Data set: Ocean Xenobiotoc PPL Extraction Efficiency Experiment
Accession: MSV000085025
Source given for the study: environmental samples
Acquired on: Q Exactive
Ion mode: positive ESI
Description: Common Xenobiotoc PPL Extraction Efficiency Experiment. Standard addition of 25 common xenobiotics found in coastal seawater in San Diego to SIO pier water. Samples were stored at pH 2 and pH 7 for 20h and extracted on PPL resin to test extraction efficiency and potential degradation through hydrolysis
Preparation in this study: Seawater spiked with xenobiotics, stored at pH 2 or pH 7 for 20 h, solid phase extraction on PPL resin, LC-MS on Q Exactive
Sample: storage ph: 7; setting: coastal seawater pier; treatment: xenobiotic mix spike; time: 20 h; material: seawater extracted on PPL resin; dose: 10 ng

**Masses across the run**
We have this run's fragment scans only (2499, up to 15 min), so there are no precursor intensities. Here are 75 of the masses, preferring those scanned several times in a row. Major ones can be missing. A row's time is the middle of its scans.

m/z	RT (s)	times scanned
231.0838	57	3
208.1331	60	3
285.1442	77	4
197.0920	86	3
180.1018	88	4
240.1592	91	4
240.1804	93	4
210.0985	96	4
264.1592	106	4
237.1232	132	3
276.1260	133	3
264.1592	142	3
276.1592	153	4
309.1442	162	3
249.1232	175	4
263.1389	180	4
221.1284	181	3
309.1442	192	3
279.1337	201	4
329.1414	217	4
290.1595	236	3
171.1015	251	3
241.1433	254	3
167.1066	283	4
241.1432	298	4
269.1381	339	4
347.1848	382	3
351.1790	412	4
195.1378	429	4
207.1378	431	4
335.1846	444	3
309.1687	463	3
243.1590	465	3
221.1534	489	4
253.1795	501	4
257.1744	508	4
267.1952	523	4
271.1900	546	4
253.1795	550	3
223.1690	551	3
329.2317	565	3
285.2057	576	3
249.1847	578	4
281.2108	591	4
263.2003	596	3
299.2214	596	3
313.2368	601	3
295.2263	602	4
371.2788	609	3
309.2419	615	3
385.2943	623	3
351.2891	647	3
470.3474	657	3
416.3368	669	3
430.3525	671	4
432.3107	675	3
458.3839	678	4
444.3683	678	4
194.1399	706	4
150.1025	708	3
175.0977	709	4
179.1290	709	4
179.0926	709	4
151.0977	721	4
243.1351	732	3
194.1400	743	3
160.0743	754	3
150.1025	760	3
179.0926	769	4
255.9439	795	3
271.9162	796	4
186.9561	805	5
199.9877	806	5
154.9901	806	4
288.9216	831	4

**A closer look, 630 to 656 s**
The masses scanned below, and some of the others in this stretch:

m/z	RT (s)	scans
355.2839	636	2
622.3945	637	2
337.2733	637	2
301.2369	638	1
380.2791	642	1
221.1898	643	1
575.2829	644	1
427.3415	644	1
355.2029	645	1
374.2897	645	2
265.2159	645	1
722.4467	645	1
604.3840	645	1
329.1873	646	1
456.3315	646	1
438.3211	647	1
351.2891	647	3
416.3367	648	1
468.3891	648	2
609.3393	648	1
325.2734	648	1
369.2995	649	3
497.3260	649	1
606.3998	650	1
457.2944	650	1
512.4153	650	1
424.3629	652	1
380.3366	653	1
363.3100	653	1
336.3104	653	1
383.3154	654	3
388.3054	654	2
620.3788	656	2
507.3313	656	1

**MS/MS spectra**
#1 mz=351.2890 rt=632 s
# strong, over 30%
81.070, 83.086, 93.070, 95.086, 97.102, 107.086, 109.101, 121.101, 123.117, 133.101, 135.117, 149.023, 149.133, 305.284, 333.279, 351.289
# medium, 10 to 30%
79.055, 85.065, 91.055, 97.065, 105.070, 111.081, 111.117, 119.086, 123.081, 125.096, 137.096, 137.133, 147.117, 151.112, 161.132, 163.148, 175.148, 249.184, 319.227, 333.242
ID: The ion is C22H39O3+.
Peak formulas, by exact mass:
- m/z 351.289 C22H39O3+ precursor
- m/z 333.279 C22H37O2+
- m/z 305.284 C21H37O+
- m/z 175.148 C13H19+
- m/z 163.148 C12H19+
- m/z 161.132 C12H17+
- m/z 151.112 C10H15O+
- m/z 149.133 C11H17+
- m/z 147.117 C11H15+
- m/z 137.133 C10H17+
- m/z 137.096 C9H13O+
- m/z 135.117 C10H15+
- m/z 125.096 C8H13O+
- m/z 123.117 C9H15+
- m/z 119.086 C9H11+
- m/z 111.117 C8H15+
- m/z 111.081 C7H11O+
- m/z 109.101 C8H13+
- m/z 107.086 C8H11+
- m/z 105.070 C8H9+
- m/z 97.102 C7H13+
- m/z 97.065 C6H9O+
- m/z 95.086 C7H11+
- m/z 93.070 C7H9+
- m/z 91.055 C7H7+
- m/z 85.065 C5H9O+
- m/z 83.086 C6H11+
- m/z 81.070 C6H9+
- m/z 79.055 C6H7+

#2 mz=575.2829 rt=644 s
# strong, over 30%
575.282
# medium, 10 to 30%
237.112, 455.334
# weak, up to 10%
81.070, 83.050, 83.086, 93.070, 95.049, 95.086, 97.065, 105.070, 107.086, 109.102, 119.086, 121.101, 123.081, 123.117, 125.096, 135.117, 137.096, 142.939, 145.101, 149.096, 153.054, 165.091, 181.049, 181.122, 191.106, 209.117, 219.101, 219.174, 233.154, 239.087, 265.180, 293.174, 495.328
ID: Losses from the precursor: SO3 to 495.328. Fragments with one fitting formula: 145.101 C11H13+, 137.096 C9H13O+, 135.117 C10H15+, 125.096 C8H13O+, 123.117 C9H15+, 119.086 C9H11+, 109.102 C8H13+, 107.086 C8H11+, 105.070 C8H9+, 97.065 C6H9O+, 95.086 C7H11+, 95.049 C6H7O+, 93.070 C7H9+, 83.086 C6H11+, 83.050 C5H7O+, 81.070 C6H9+. No formula scored well. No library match.

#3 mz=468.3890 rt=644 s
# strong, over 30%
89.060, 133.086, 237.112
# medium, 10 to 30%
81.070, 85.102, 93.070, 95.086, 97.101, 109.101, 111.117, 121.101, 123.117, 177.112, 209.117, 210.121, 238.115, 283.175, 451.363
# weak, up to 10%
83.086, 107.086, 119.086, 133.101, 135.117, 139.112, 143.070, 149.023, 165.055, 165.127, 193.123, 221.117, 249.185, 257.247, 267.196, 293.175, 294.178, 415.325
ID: Ion C24H54NO7+, likely [M+NH4]+ of C24H50O7; structure open. Class: Organooxygen compounds. This scan alone may not settle the call.
Peak formulas, by exact mass:
- m/z 451.363 C24H51O7+
- m/z 283.175 C12H27O7+
- m/z 249.185 C16H25O2+
- m/z 209.117 C12H17O3+
- m/z 193.123 C12H17O2+
- m/z 165.127 C11H17O+
- m/z 143.070 C7H11O3+
- m/z 139.112 C9H15O+
- m/z 135.117 C10H15+
- m/z 123.117 C9H15+
- m/z 119.086 C9H11+
- m/z 111.117 C8H15+
- m/z 109.101 C8H13+
- m/z 107.086 C8H11+
- m/z 97.101 C7H13+
- m/z 95.086 C7H11+
- m/z 93.070 C7H9+
- m/z 85.102 C6H13+
- m/z 83.086 C6H11+
- m/z 81.070 C6H9+
Structure candidates for C24H50O7 [M+NH4]+, most likely first:
- Hexaethylene glycol monododecyl ether, CCCCCCCCCCCCOCCOCCOCCOCCOCCOCCO (0.30)
- CCCCCCCCCCC(C)OCCOCCOCCOCCOCCOCCO (in silico) (0.04)
- not listed (0.66)

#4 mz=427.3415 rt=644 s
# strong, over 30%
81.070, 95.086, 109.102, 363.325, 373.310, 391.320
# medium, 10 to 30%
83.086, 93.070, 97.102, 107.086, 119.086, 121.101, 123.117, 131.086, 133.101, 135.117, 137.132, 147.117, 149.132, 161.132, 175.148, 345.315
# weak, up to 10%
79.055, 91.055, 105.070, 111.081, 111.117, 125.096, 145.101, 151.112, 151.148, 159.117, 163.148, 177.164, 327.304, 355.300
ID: Ion C25H47O5+, likely [M+H]+ of C25H46O5; structure open.
Peak formulas, by exact mass:
- m/z 373.310 C25H41O2+
- m/z 363.325 C24H43O2+
- m/z 355.300 C25H39O+
- m/z 345.315 C24H41O+
- m/z 177.164 C13H21+
- m/z 175.148 C13H19+
- m/z 163.148 C12H19+
- m/z 161.132 C12H17+
- m/z 159.117 C12H15+
- m/z 151.148 C11H19+
- m/z 151.112 C10H15O+
- m/z 149.132 C11H17+
- m/z 147.117 C11H15+
- m/z 145.101 C11H13+
- m/z 137.132 C10H17+
- m/z 135.117 C10H15+
- m/z 131.086 C10H11+
- m/z 125.096 C8H13O+
- m/z 123.117 C9H15+
- m/z 119.086 C9H11+
- m/z 111.117 C8H15+
- m/z 111.081 C7H11O+
- m/z 109.102 C8H13+
- m/z 107.086 C8H11+
- m/z 105.070 C8H9+
- m/z 97.102 C7H13+
- m/z 95.086 C7H11+
- m/z 93.070 C7H9+
- m/z 91.055 C7H7+
- m/z 83.086 C6H11+
- m/z 81.070 C6H9+
- m/z 79.055 C6H7+

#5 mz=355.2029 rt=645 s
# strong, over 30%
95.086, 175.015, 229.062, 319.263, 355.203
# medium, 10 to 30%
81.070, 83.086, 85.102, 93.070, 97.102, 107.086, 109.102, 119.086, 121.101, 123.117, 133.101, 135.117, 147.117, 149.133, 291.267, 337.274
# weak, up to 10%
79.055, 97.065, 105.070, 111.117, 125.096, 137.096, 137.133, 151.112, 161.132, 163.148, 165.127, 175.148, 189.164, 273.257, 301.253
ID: Fragments with one fitting formula: 161.132 C12H17+, 151.112 C10H15O+, 149.133 C11H17+, 147.117 C11H15+, 137.133 C10H17+, 137.096 C9H13O+, 135.117 C10H15+, 125.096 C8H13O+, 123.117 C9H15+, 119.086 C9H11+, 111.117 C8H15+, 109.102 C8H13+, 107.086 C8H11+, 105.070 C8H9+, 97.102 C7H13+, 97.065 C6H9O+, 95.086 C7H11+, 93.070 C7H9+, 85.102 C6H13+, 83.086 C6H11+, 81.070 C6H9+, 79.055 C6H7+. No formula scored well. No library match.

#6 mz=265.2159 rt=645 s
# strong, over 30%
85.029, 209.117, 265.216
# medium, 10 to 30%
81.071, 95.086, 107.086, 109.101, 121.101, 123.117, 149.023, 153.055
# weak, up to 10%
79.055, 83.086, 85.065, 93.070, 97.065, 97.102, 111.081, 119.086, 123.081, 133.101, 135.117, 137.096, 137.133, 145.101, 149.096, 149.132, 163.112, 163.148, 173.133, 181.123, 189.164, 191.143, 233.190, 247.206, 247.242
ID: The ion is C17H29O2+.
Peak formulas, by exact mass:
- m/z 265.216 C17H29O2+ precursor
- m/z 247.206 C17H27O+
- m/z 233.190 C16H25O+
- m/z 191.143 C13H19O+
- m/z 189.164 C14H21+
- m/z 181.123 C11H17O2+
- m/z 163.148 C12H19+
- m/z 163.112 C11H15O+
- m/z 149.132 C11H17+
- m/z 149.096 C10H13O+
- m/z 145.101 C11H13+
- m/z 137.133 C10H17+
- m/z 137.096 C9H13O+
- m/z 135.117 C10H15+
- m/z 123.117 C9H15+
- m/z 119.086 C9H11+
- m/z 111.081 C7H11O+
- m/z 109.101 C8H13+
- m/z 107.086 C8H11+
- m/z 97.102 C7H13+
- m/z 97.065 C6H9O+
- m/z 95.086 C7H11+
- m/z 93.070 C7H9+
- m/z 85.065 C5H9O+
- m/z 85.029 C4H5O2+
- m/z 83.086 C6H11+
- m/z 81.071 C6H9+
- m/z 79.055 C6H7+

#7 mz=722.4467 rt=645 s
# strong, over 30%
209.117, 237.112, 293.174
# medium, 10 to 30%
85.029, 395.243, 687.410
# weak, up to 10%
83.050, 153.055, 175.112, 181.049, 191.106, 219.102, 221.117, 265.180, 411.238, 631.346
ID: Tentative composition C39H64NO11+.
Peak formulas, by exact mass:
- m/z 687.410 C39H59O10+
- m/z 395.243 C22H35O6+
- m/z 293.174 C17H25O4+
- m/z 265.180 C16H25O3+
- m/z 237.112 C13H17O4+
- m/z 221.117 C13H17O3+
- m/z 209.117 C12H17O3+
- m/z 191.106 C12H15O2+
- m/z 181.049 C9H9O4+
- m/z 85.029 C4H5O2+
- m/z 83.050 C5H7O+

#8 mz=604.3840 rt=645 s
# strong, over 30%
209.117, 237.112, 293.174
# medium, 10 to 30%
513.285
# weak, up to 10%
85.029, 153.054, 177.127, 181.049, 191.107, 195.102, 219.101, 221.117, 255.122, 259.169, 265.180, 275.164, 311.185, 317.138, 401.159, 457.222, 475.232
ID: Ion C34H54NO8+, likely [M+NH4]+ of C34H50O8; structure open.
Peak formulas, by exact mass:
- m/z 475.232 C26H35O8+
- m/z 311.185 C17H27O5+
- m/z 293.174 C17H25O4+
- m/z 265.180 C16H25O3+
- m/z 237.112 C13H17O4+
- m/z 221.117 C13H17O3+
- m/z 219.101 C13H15O3+
- m/z 209.117 C12H17O3+
- m/z 191.107 C12H15O2+
- m/z 181.049 C9H9O4+
- m/z 153.054 C8H9O3+

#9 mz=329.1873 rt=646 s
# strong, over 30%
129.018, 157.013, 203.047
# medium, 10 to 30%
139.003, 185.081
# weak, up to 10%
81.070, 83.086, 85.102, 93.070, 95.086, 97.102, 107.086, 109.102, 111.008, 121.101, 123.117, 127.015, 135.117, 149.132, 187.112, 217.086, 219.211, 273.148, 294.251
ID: Tentative composition C17H30O4P+.

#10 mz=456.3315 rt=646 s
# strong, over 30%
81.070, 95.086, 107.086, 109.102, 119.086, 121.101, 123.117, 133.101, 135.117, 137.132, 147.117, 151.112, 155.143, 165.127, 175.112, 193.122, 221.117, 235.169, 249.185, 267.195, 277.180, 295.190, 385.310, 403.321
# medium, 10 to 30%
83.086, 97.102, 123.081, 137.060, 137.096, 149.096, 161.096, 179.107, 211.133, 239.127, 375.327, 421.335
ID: Tentative composition C25H46NO6+. Another ion of the same compound would help confirm this.
Peak formulas, by exact mass:
- m/z 295.190 C17H27O4+
- m/z 267.195 C16H27O3+
- m/z 249.185 C16H25O2+
- m/z 239.127 C13H19O4+
- m/z 235.169 C15H23O2+
- m/z 221.117 C13H17O3+
- m/z 211.133 C12H19O3+
- m/z 193.122 C12H17O2+
- m/z 179.107 C11H15O2+
- m/z 175.112 C12H15O+
- m/z 165.127 C11H17O+
- m/z 161.096 C11H13O+
- m/z 155.143 C10H19O+
- m/z 151.112 C10H15O+
- m/z 149.096 C10H13O+
- m/z 147.117 C11H15+
- m/z 137.132 C10H17+
- m/z 137.096 C9H13O+
- m/z 137.060 C8H9O2+
- m/z 135.117 C10H15+
- m/z 123.117 C9H15+
- m/z 119.086 C9H11+
- m/z 109.102 C8H13+
- m/z 107.086 C8H11+
- m/z 97.102 C7H13+
- m/z 95.086 C7H11+
- m/z 83.086 C6H11+
- m/z 81.070 C6H9+

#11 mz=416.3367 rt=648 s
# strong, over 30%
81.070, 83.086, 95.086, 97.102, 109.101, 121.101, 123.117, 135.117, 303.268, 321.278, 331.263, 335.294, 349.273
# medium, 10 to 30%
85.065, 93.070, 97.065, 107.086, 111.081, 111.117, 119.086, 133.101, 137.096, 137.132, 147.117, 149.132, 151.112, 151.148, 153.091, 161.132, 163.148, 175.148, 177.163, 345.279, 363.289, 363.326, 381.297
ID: Ion C23H46NO5+, likely [M+NH4]+ of C23H42O5; structure open.
Peak formulas, by exact mass:
- m/z 349.273 C22H37O3+
- m/z 345.279 C23H37O2+
- m/z 303.268 C21H35O+
- m/z 177.163 C13H21+
- m/z 175.148 C13H19+
- m/z 163.148 C12H19+
- m/z 161.132 C12H17+
- m/z 153.091 C9H13O2+
- m/z 151.148 C11H19+
- m/z 151.112 C10H15O+
- m/z 149.132 C11H17+
- m/z 147.117 C11H15+
- m/z 137.132 C10H17+
- m/z 137.096 C9H13O+
- m/z 135.117 C10H15+
- m/z 123.117 C9H15+
- m/z 119.086 C9H11+
- m/z 111.117 C8H15+
- m/z 111.081 C7H11O+
- m/z 109.101 C8H13+
- m/z 107.086 C8H11+
- m/z 97.102 C7H13+
- m/z 97.065 C6H9O+
- m/z 95.086 C7H11+
- m/z 93.070 C7H9+
- m/z 85.065 C5H9O+
- m/z 83.086 C6H11+
- m/z 81.070 C6H9+

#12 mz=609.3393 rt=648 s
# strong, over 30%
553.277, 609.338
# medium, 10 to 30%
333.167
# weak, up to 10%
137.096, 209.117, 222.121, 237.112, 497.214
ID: Appears at about the same time as scan 8, and the two masses fit one molecule, C34H50O8, as [M+NH4]+ there and [M+Na]+ here. The ion is then C34H50NaO8+.
Peak formulas, by exact mass:
- m/z 609.338 C34H50NaO8+ precursor
- m/z 553.277 C30H42NaO8+

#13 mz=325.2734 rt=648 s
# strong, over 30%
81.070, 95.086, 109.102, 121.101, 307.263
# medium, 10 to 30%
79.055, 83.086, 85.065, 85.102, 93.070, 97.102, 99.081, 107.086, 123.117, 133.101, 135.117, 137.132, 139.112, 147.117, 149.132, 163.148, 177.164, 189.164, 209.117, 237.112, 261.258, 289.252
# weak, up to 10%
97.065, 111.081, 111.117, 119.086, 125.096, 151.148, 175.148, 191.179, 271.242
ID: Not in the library, but it fragments like FA 20:2 offset by +15.9949 = +O. Ion C20H37O3+, neutral C20H36O3. Probably an extra oxygen (hydroxylated or oxidized form); the site is not known. Treat the relationship as a lead only.
Peak formulas, by exact mass:
- m/z 307.263 C20H35O2+
- m/z 191.179 C14H23+
- m/z 177.164 C13H21+
- m/z 175.148 C13H19+
- m/z 163.148 C12H19+
- m/z 151.148 C11H19+
- m/z 149.132 C11H17+
- m/z 147.117 C11H15+
- m/z 139.112 C9H15O+
- m/z 137.132 C10H17+
- m/z 135.117 C10H15+
- m/z 125.096 C8H13O+
- m/z 123.117 C9H15+
- m/z 119.086 C9H11+
- m/z 111.117 C8H15+
- m/z 111.081 C7H11O+
- m/z 109.102 C8H13+
- m/z 107.086 C8H11+
- m/z 99.081 C6H11O+
- m/z 97.102 C7H13+
- m/z 97.065 C6H9O+
- m/z 95.086 C7H11+
- m/z 93.070 C7H9+
- m/z 85.102 C6H13+
- m/z 85.065 C5H9O+
- m/z 83.086 C6H11+
- m/z 81.070 C6H9+
- m/z 79.055 C6H7+

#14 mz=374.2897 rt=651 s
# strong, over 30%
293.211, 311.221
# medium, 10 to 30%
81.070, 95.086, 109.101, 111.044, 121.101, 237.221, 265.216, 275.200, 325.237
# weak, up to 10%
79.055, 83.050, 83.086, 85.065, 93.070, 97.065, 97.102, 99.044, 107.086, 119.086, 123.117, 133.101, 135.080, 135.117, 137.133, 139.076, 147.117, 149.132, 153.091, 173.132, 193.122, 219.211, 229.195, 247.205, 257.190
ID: Ion C20H40NO5+, likely [M+NH4]+ of C20H36O5; structure open.
Peak formulas, by exact mass:
- m/z 311.221 C18H31O4+
- m/z 293.211 C18H29O3+
- m/z 275.200 C18H27O2+
- m/z 265.216 C17H29O2+
- m/z 247.205 C17H27O+
- m/z 237.221 C16H29O+
- m/z 149.132 C11H17+
- m/z 147.117 C11H15+
- m/z 135.117 C10H15+
- m/z 123.117 C9H15+
- m/z 111.044 C6H7O2+
- m/z 109.101 C8H13+
- m/z 107.086 C8H11+
- m/z 97.102 C7H13+
- m/z 95.086 C7H11+
- m/z 93.070 C7H9+
- m/z 83.086 C6H11+
- m/z 81.070 C6H9+

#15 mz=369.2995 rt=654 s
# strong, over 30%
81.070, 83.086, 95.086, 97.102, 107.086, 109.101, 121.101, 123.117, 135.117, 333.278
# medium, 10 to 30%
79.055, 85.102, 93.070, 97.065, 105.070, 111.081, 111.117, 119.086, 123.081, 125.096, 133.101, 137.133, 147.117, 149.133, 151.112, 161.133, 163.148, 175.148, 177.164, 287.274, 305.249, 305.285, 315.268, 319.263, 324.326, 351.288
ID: The ion is C22H41O4+.
Peak formulas, by exact mass:
- m/z 305.285 C21H37O+
- m/z 305.249 C20H33O2+
- m/z 287.274 C21H35+
- m/z 177.164 C13H21+
- m/z 175.148 C13H19+
- m/z 163.148 C12H19+
- m/z 161.133 C12H17+
- m/z 151.112 C10H15O+
- m/z 149.133 C11H17+
- m/z 147.117 C11H15+
- m/z 137.133 C10H17+
- m/z 135.117 C10H15+
- m/z 125.096 C8H13O+
- m/z 123.117 C9H15+
- m/z 119.086 C9H11+
- m/z 111.117 C8H15+
- m/z 111.081 C7H11O+
- m/z 109.101 C8H13+
- m/z 107.086 C8H11+
- m/z 105.070 C8H9+
- m/z 97.102 C7H13+
- m/z 97.065 C6H9O+
- m/z 95.086 C7H11+
- m/z 93.070 C7H9+
- m/z 85.102 C6H13+
- m/z 83.086 C6H11+
- m/z 81.070 C6H9+
- m/z 79.055 C6H7+

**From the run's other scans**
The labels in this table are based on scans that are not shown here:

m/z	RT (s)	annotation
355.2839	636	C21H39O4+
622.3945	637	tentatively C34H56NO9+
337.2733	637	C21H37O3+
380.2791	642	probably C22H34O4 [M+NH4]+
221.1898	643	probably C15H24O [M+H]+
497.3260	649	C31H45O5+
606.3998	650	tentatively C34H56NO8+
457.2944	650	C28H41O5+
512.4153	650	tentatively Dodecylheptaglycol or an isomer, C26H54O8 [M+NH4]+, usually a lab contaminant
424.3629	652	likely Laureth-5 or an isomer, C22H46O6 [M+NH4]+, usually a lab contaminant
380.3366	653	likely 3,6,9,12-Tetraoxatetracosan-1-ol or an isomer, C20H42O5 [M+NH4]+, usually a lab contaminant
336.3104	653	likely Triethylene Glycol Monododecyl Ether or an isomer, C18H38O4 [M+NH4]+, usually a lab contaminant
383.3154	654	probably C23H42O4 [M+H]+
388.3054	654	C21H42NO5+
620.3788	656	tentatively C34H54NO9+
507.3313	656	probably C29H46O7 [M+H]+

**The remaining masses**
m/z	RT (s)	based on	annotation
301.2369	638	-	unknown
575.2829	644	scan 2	unknown
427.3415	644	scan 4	probably C25H46O5 [M+H]+
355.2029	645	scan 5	unknown
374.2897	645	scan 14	probably C20H36O5 [M+NH4]+
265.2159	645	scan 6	C17H29O2+
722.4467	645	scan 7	tentatively C39H64NO11+
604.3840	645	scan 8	probably C34H50O8 [M+NH4]+
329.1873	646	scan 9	tentatively C17H30O4P+
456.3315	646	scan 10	tentatively C25H46NO6+
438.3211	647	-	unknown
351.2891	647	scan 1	C22H39O3+
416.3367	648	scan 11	probably C23H42O5 [M+NH4]+
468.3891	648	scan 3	probably C24H50O7 [M+NH4]+, in a PEG-type series, so probably a contaminant
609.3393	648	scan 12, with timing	probably [M+Na]+ of the molecule that gives 604.3840 (C34H50O8)
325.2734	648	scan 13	C20H37O3+
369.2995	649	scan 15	C22H41O4+
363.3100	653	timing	probably [M+H]+ of the molecule that gives 380.3366 (likely 3,6,9,12-Tetraoxatetracosan-1-ol or an isomer), usually a lab contaminant

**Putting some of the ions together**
- At 645 s, 2 masses probably come from one molecule, C34H50O8: 604.3840 [M+NH4]+ and 609.3393 [M+Na]+.
- At 653 s, 2 masses probably come from one molecule, likely 3,6,9,12-Tetraoxatetracosan-1-ol or an isomer (C20H42O5), usually a lab contaminant: 380.3366 [M+NH4]+ and 363.3100 [M+H]+.